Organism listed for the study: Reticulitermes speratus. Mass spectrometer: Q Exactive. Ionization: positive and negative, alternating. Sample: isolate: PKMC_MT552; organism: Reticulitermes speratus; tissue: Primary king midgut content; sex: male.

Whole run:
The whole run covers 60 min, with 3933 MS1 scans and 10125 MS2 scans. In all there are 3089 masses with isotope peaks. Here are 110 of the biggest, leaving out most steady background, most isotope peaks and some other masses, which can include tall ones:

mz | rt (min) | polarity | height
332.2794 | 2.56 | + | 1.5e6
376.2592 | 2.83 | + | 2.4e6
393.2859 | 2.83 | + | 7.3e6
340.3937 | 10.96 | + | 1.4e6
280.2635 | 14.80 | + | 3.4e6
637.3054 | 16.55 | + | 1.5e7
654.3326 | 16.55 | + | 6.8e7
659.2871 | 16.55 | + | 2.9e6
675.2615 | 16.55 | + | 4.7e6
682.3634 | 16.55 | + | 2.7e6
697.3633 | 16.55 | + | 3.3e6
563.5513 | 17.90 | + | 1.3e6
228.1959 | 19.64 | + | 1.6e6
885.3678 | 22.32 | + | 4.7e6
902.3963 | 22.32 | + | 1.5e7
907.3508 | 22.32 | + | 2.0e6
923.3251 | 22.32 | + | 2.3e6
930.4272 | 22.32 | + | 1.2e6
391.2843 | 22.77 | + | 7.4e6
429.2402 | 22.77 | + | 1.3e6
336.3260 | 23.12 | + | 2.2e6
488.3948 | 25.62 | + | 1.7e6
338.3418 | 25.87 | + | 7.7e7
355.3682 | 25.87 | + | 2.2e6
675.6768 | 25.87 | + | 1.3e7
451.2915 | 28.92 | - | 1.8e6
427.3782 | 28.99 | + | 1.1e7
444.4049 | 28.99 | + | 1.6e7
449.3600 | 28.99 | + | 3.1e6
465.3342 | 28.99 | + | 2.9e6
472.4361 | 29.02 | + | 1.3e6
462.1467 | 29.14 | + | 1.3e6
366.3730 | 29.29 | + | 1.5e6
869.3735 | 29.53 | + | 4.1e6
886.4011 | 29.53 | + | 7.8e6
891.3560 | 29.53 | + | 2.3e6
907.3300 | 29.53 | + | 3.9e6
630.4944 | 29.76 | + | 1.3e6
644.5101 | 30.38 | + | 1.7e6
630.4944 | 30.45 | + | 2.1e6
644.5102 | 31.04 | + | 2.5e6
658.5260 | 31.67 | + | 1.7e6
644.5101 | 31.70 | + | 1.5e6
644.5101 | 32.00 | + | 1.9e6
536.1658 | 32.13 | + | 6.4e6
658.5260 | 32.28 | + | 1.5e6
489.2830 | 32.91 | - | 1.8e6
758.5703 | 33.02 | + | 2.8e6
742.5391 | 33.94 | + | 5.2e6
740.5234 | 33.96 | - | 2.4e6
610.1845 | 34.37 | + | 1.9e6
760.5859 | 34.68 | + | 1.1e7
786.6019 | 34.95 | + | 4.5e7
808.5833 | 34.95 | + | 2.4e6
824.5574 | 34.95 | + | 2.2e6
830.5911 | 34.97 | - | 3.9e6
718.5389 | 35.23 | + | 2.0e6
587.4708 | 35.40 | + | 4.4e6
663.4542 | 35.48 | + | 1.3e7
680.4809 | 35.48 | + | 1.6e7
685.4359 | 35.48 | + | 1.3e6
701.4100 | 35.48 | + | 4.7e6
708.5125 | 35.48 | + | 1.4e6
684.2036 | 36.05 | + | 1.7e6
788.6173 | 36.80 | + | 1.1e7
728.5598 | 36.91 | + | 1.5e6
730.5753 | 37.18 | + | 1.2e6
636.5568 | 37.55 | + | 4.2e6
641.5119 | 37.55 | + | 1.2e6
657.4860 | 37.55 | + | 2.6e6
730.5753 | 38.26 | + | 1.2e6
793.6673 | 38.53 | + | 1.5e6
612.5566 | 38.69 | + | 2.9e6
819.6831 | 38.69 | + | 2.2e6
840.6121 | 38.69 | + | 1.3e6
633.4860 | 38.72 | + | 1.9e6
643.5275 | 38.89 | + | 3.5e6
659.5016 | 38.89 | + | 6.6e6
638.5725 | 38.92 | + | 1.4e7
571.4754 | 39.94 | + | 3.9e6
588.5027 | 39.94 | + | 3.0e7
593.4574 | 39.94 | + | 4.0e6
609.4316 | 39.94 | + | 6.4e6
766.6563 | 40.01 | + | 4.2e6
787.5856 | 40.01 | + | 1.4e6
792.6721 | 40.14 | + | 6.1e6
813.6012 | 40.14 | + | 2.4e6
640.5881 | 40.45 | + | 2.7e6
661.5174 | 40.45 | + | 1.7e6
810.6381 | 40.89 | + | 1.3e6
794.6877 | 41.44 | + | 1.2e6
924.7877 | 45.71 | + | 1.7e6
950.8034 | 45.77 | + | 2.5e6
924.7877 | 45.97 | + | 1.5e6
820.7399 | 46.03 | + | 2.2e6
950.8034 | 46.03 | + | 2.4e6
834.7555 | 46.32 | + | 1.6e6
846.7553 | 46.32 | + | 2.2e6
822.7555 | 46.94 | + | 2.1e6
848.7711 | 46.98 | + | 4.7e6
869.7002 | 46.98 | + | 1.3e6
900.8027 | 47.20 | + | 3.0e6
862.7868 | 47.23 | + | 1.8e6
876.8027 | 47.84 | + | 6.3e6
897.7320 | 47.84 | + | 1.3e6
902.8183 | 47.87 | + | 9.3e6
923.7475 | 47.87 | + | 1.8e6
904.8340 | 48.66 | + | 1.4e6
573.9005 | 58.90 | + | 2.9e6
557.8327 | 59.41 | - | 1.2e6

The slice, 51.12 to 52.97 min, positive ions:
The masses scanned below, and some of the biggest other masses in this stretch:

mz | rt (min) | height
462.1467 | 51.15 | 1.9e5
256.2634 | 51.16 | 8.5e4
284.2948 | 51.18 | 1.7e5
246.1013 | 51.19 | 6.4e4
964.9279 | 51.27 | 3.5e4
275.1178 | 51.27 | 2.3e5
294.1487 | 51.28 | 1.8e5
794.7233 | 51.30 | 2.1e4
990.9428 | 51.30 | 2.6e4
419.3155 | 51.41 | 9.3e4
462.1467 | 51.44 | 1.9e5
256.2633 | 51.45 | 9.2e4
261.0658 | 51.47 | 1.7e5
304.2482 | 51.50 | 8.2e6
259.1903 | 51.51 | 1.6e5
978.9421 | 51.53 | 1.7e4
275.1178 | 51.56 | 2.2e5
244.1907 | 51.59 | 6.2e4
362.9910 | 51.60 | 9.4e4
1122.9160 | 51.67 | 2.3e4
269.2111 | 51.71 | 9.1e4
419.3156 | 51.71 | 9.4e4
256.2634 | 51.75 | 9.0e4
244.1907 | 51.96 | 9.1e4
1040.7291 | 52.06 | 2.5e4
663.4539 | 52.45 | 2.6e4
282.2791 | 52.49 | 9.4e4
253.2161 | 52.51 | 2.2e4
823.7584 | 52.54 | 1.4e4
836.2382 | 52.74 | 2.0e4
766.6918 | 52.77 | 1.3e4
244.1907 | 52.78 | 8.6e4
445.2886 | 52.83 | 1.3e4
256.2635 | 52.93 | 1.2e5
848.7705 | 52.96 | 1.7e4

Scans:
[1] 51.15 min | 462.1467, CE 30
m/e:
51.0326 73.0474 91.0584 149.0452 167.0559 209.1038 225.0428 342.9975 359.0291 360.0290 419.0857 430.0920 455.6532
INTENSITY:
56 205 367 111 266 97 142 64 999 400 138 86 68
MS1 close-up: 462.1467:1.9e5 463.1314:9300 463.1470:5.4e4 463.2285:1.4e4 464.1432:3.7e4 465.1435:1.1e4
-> Likely siloxane background ion. Estimated probability 0.95.

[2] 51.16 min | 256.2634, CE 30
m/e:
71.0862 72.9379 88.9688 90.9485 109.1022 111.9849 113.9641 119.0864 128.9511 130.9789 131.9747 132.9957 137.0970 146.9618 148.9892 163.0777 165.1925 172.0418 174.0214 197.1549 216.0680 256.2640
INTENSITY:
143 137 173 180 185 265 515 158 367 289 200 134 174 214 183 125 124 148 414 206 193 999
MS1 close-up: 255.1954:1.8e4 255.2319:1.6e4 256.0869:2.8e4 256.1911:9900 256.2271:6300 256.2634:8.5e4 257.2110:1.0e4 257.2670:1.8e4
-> Ion formula probably C16H34NO+. The call may need more than this one scan. Some main peaks are unassigned, so the spectrum may be mixed.

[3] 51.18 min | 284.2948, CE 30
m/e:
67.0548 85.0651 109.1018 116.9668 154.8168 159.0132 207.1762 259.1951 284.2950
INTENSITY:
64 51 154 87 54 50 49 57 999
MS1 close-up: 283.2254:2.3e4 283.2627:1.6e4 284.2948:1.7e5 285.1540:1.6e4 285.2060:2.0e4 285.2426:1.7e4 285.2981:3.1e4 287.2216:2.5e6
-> Composition C18H38NO+; not identified further.

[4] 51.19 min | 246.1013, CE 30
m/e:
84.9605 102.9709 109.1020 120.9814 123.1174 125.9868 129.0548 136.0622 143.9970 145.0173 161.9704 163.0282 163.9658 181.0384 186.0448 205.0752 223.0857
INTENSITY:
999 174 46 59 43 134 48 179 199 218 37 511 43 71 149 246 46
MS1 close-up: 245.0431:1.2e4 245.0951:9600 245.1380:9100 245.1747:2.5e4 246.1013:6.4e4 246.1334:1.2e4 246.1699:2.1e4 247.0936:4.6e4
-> Likely calcium adduct ion: CaC9H20NO4+. Estimated probability 0.85.

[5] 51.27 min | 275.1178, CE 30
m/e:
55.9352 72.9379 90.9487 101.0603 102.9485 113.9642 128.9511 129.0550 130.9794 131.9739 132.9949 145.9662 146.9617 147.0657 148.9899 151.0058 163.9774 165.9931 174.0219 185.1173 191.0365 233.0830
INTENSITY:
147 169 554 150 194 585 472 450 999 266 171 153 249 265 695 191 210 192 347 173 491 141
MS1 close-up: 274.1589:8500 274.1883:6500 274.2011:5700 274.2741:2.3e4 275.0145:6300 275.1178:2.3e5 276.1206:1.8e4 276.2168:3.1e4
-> Likely iron adduct ion: FeC11H25NO3+. Estimated probability 0.91.

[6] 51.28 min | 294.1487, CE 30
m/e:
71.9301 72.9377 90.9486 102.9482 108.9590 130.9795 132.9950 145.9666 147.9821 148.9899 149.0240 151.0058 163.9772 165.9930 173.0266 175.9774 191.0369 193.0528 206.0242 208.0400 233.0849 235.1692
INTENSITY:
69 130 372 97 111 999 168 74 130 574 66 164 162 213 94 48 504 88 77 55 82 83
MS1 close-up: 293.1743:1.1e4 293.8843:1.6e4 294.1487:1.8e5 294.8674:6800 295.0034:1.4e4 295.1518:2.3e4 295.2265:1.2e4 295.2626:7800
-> Likely iron adduct ion: FeC12H30O4+. Estimated probability 0.83.

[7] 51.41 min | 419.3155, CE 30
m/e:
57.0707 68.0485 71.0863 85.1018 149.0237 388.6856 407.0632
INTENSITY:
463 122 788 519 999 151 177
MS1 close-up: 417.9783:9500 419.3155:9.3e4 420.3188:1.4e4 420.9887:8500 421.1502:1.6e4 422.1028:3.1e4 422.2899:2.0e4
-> Ion C26H43O4+, likely [M+H]+ of C26H42O4; structure open. Estimated probability 0.97. Class: Benzene and substituted derivatives.
Peaks: 57.0707 C4H9+ | 71.0863 C5H11+ | 85.1018 C6H13+ | 149.0237 C8H5O3+

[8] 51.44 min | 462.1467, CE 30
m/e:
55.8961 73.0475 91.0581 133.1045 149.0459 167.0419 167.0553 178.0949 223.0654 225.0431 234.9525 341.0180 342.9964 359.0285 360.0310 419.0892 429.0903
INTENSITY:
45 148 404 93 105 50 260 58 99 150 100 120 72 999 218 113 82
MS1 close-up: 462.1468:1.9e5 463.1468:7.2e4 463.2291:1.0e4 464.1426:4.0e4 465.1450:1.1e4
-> Likely siloxane background ion. Estimated probability 0.95.

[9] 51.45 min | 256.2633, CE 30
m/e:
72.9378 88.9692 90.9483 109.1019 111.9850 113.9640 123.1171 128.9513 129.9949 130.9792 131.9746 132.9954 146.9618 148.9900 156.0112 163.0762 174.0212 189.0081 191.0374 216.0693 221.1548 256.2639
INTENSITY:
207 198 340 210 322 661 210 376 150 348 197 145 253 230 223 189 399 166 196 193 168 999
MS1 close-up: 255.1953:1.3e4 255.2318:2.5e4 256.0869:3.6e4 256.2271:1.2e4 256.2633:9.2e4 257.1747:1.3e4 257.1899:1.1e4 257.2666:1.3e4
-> Ion formula probably C16H34NO+. The call may need more than this one scan. Some main peaks are unassigned, so the spectrum may be mixed.

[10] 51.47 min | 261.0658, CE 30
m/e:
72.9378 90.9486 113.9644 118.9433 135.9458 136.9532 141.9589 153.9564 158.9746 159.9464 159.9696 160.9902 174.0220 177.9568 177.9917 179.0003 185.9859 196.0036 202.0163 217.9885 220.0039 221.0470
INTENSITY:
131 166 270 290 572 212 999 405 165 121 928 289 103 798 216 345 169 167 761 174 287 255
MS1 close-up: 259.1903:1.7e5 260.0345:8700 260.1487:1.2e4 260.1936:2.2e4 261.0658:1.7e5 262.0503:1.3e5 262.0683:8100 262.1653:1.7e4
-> Likely iron adduct ion: FeC9H19NO4+. Estimated probability 0.83.

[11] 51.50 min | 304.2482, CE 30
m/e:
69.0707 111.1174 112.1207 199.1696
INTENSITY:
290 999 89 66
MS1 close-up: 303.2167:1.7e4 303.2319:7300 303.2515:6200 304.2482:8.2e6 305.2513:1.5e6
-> [M+NH4]+ of C16H30O4, probably 2,2,4-Trimethyl-1,3-pentadienol diisobutyrate, CC(C)C(=O)OCC(C)(C)C(OC(=O)C(C)C)C(C)C. Estimated probability 0.87. Class: Carboxylic acids and derivatives.
Chance of each structure for C16H30O4 [M+NH4]+: 0.87 2,2,4-Trimethyl-1,3-pentadienol diisobutyrate, CC(C)C(=O)OCC(C)(C)C(OC(=O)C(C)C)C(C)C | 0.04 (3-butanoyloxy-2,2,4-trimethylpentyl) butanoate, CCCC(=O)OCC(C)(C)C(OC(=O)CCC)C(C)C | 0.09 other
Peaks: 69.0707 C5H9+ | 111.1174 C8H15+ | 199.1696 C12H23O2+

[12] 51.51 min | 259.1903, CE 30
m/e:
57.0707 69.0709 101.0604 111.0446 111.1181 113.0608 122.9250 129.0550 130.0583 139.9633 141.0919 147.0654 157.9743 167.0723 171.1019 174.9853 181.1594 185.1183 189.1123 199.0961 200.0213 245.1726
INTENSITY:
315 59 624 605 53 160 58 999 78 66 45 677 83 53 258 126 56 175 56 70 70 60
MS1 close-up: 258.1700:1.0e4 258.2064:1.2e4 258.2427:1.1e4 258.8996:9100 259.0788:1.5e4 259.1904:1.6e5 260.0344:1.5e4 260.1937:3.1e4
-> Tentatively dibutyladipate, CCCCOC(=O)CCCCC(=O)OCCCC (C14H26O4, [M+H]+). Estimated probability 0.54. Class: Fatty Acyls.
Chance of each structure for C14H26O4 [M+H]+: 0.54 dibutyladipate, CCCCOC(=O)CCCCC(=O)OCCCC | 0.19 Diisobutyl adipate, CC(C)COC(=O)CCCCC(=O)OCC(C)C | 0.27 other
Peaks: 57.0707 C4H9+ | 69.0709 C5H9+ | 101.0604 C5H9O2+ | 111.0446 C6H7O2+ | 111.1181 C8H15+ | 113.0608 C6H9O2+ | 129.0550 C6H9O3+ | 141.0919 C8H13O2+ | 147.0654 C6H11O4+ | 171.1019 C9H15O3+ (C5H12O lost) | 181.1594 C12H21O+ (C2H6O3 lost) | 185.1183 C10H17O3+ (C4H10O lost) | 189.1123 C9H17O4+ (C5H10 lost)

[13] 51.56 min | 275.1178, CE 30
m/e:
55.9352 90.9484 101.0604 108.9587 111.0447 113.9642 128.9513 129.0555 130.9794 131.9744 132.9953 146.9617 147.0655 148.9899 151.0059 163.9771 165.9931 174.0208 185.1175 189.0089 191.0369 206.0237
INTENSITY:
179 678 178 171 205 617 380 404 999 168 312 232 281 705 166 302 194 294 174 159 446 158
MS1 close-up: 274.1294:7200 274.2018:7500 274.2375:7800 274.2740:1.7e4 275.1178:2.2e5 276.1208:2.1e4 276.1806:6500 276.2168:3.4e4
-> Likely iron adduct ion: FeC11H25NO3+. Estimated probability 0.91.

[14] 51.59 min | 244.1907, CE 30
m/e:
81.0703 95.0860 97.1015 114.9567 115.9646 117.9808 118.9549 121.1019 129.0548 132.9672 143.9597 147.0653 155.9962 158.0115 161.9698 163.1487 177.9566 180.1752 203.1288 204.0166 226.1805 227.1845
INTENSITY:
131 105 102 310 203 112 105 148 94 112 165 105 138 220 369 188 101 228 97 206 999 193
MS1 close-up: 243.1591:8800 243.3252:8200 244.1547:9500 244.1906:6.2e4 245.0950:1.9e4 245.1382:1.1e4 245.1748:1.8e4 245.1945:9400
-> Composition C13H26NO3+; not identified further. Some main peaks are unassigned, so the spectrum may be mixed.

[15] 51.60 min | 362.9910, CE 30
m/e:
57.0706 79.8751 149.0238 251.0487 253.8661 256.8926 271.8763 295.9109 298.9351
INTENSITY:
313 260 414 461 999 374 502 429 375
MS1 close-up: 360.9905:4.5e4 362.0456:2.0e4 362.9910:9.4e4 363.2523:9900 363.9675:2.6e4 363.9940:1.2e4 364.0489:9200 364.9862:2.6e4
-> Likely inorganic or metal-containing ion. Estimated probability 0.80.

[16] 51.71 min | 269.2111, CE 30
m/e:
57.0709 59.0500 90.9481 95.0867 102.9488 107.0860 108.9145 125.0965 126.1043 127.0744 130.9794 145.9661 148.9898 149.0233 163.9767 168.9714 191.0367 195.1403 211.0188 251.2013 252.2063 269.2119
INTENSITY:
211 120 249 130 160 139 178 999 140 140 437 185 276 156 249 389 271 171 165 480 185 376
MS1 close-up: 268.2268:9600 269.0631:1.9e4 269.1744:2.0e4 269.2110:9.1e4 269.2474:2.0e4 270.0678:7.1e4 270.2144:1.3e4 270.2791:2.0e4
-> Composition C16H29O3+; not identified further. Another ion of the same compound would help confirm this. Some main peaks are unassigned, so the spectrum may be mixed.

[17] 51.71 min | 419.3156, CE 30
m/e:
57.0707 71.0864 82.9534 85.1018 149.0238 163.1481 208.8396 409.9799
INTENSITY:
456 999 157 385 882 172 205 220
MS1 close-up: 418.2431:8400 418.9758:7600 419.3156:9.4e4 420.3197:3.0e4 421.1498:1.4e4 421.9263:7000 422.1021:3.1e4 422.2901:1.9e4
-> Ion C26H43O4+, likely [M+H]+ of C26H42O4; structure open. Estimated probability 0.95. Class: Benzene and substituted derivatives.
Peaks: 57.0707 C4H9+ | 71.0864 C5H11+ | 85.1018 C6H13+ | 149.0238 C8H5O3+ | 163.1481 C12H19+

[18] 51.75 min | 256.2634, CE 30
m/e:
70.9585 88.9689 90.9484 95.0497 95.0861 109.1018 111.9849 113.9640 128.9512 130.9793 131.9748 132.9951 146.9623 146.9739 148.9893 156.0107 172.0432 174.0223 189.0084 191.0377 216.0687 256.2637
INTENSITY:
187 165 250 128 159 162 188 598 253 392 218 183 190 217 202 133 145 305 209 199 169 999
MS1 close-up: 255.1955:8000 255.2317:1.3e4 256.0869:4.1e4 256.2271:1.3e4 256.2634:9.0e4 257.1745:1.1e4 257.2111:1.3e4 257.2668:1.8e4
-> Ion formula probably C16H34NO+. The call may need more than this one scan. Some main peaks are unassigned, so the spectrum may be mixed.

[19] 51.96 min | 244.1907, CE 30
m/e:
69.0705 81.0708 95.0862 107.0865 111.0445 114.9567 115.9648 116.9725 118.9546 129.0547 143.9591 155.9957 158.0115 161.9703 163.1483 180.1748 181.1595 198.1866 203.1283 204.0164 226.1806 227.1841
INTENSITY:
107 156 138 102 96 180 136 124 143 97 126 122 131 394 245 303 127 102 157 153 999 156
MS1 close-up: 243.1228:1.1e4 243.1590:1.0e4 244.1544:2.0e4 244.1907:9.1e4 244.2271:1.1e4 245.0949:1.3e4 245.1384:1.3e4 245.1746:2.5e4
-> [M+H]+ of C13H25NO3; a weak lead is N-Undecanoylglycine, CCCCCCCCCCC(=O)NCC(=O)O or something close to it. Estimated probability 0.58.
Chance of each structure for C13H25NO3 [M+H]+: 0.23 N-Undecanoylglycine, CCCCCCCCCCC(=O)NCC(=O)O | 0.77 other
Peaks: 69.0705 C5H9+ | 81.0708 C6H9+ | 95.0862 C7H11+ | 107.0865 C8H11+ | 111.0445 C6H7O2+ | 129.0547 C6H9O3+ | 163.1483 C12H19+ | 180.1748 C12H22N+ (CH2O2 + H2O lost) | 181.1595 C12H21O+ (CH5NO2 lost) | 198.1866 C12H24NO+ (CH2O2 lost) | 226.1806 C13H24NO2+ (H2O lost)

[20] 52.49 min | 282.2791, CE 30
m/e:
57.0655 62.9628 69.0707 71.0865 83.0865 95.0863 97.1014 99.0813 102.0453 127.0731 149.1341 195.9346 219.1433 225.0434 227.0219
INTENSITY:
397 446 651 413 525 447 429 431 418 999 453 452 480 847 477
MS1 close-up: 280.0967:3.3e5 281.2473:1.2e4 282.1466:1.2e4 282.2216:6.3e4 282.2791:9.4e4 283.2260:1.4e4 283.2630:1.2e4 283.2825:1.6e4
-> Ion formula probably C18H36NO+.

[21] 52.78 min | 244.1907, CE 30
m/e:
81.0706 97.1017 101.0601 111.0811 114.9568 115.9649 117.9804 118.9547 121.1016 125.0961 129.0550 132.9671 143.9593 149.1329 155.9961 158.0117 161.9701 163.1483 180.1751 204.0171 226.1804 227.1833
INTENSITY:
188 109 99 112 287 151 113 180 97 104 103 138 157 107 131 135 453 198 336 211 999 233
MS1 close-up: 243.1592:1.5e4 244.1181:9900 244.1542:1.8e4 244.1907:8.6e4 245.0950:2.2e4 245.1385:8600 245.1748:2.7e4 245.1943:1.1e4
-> Ion C13H26NO3+, likely [M+H]+ of C13H25NO3; structure open. Estimated probability 0.92.
Peaks: 81.0706 C6H9+ | 97.1017 C7H13+ | 101.0601 C5H9O2+ | 111.0811 C7H11O+ | 121.1016 C9H13+ | 125.0961 C8H13O+ | 129.0550 C6H9O3+ | 149.1329 C11H17+ | 163.1483 C12H19+ | 180.1751 C12H22N+ (CH2O2 + H2O lost) | 226.1804 C13H24NO2+ (H2O lost)

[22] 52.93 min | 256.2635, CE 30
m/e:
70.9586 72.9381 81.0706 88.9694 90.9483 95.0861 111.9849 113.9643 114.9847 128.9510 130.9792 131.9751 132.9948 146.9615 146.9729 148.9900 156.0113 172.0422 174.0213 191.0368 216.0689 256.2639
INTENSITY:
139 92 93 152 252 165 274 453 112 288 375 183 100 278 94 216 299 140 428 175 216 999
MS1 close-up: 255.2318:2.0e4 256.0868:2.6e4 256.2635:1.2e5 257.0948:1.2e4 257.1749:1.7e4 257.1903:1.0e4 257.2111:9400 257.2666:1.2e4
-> Ion formula probably C16H34NO+. The call may need more than this one scan. Some main peaks are unassigned, so the spectrum may be mixed.

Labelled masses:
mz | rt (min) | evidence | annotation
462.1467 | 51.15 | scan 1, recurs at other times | probably a siloxane background ion (perhaps background, or a peak's tail)
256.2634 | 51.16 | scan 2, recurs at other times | tentatively C16H34NO+ (the spectrum may be mixed) (perhaps background, or a peak's tail)
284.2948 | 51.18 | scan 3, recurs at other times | probably C18H38NO+ (perhaps background, or a peak's tail)
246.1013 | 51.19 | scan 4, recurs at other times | probably a calcium adduct ion (perhaps background, or a peak's tail)
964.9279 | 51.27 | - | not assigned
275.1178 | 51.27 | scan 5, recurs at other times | probably an iron adduct ion (perhaps background, or a peak's tail)
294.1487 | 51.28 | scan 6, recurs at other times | probably an iron adduct ion (perhaps background, or a peak's tail)
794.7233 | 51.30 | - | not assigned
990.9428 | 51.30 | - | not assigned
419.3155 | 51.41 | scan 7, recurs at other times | probably C26H42O4 [M+H]+ (perhaps background, or a peak's tail)
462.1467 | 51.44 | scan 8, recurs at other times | probably a siloxane background ion (perhaps background, or a peak's tail)
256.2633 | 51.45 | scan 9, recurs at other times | tentatively C16H34NO+ (the spectrum may be mixed) (perhaps background, or a peak's tail)
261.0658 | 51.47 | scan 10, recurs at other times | probably an iron adduct ion (perhaps background, or a peak's tail)
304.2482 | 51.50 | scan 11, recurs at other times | likely 2,2,4-Trimethyl-1,3-pentadienol diisobutyrate, C16H30O4 [M+NH4]+, usually a lab contaminant (perhaps background, or a peak's tail)
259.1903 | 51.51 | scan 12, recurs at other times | tentatively dibutyladipate, C14H26O4 [M+H]+, usually a lab contaminant (perhaps background, or a peak's tail)
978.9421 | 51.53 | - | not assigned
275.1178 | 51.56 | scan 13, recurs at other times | probably an iron adduct ion (perhaps background, or a peak's tail)
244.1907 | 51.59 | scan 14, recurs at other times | probably C13H26NO3+ (the spectrum may be mixed) (perhaps background, or a peak's tail)
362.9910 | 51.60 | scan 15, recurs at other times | probably an inorganic or metal-containing ion (perhaps background, or a peak's tail)
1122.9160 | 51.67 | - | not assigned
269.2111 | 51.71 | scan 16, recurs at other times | probably C16H29O3+ (the spectrum may be mixed) (perhaps background, or a peak's tail)
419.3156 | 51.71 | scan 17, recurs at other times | probably C26H42O4 [M+H]+ (perhaps background, or a peak's tail)
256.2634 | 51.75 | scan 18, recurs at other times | tentatively C16H34NO+ (the spectrum may be mixed) (perhaps background, or a peak's tail)
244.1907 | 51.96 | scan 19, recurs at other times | tentatively N-Undecanoylglycine or an isomer, C13H25NO3 [M+H]+ (perhaps background, or a peak's tail)
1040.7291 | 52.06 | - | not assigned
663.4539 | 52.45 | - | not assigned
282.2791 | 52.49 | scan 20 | tentatively C18H36NO+
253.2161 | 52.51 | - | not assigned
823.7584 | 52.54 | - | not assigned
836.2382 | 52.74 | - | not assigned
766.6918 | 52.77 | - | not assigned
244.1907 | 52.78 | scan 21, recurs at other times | probably C13H25NO3 [M+H]+ (perhaps background, or a peak's tail)
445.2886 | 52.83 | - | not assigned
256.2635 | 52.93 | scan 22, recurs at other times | tentatively C16H34NO+ (the spectrum may be mixed) (perhaps background, or a peak's tail)
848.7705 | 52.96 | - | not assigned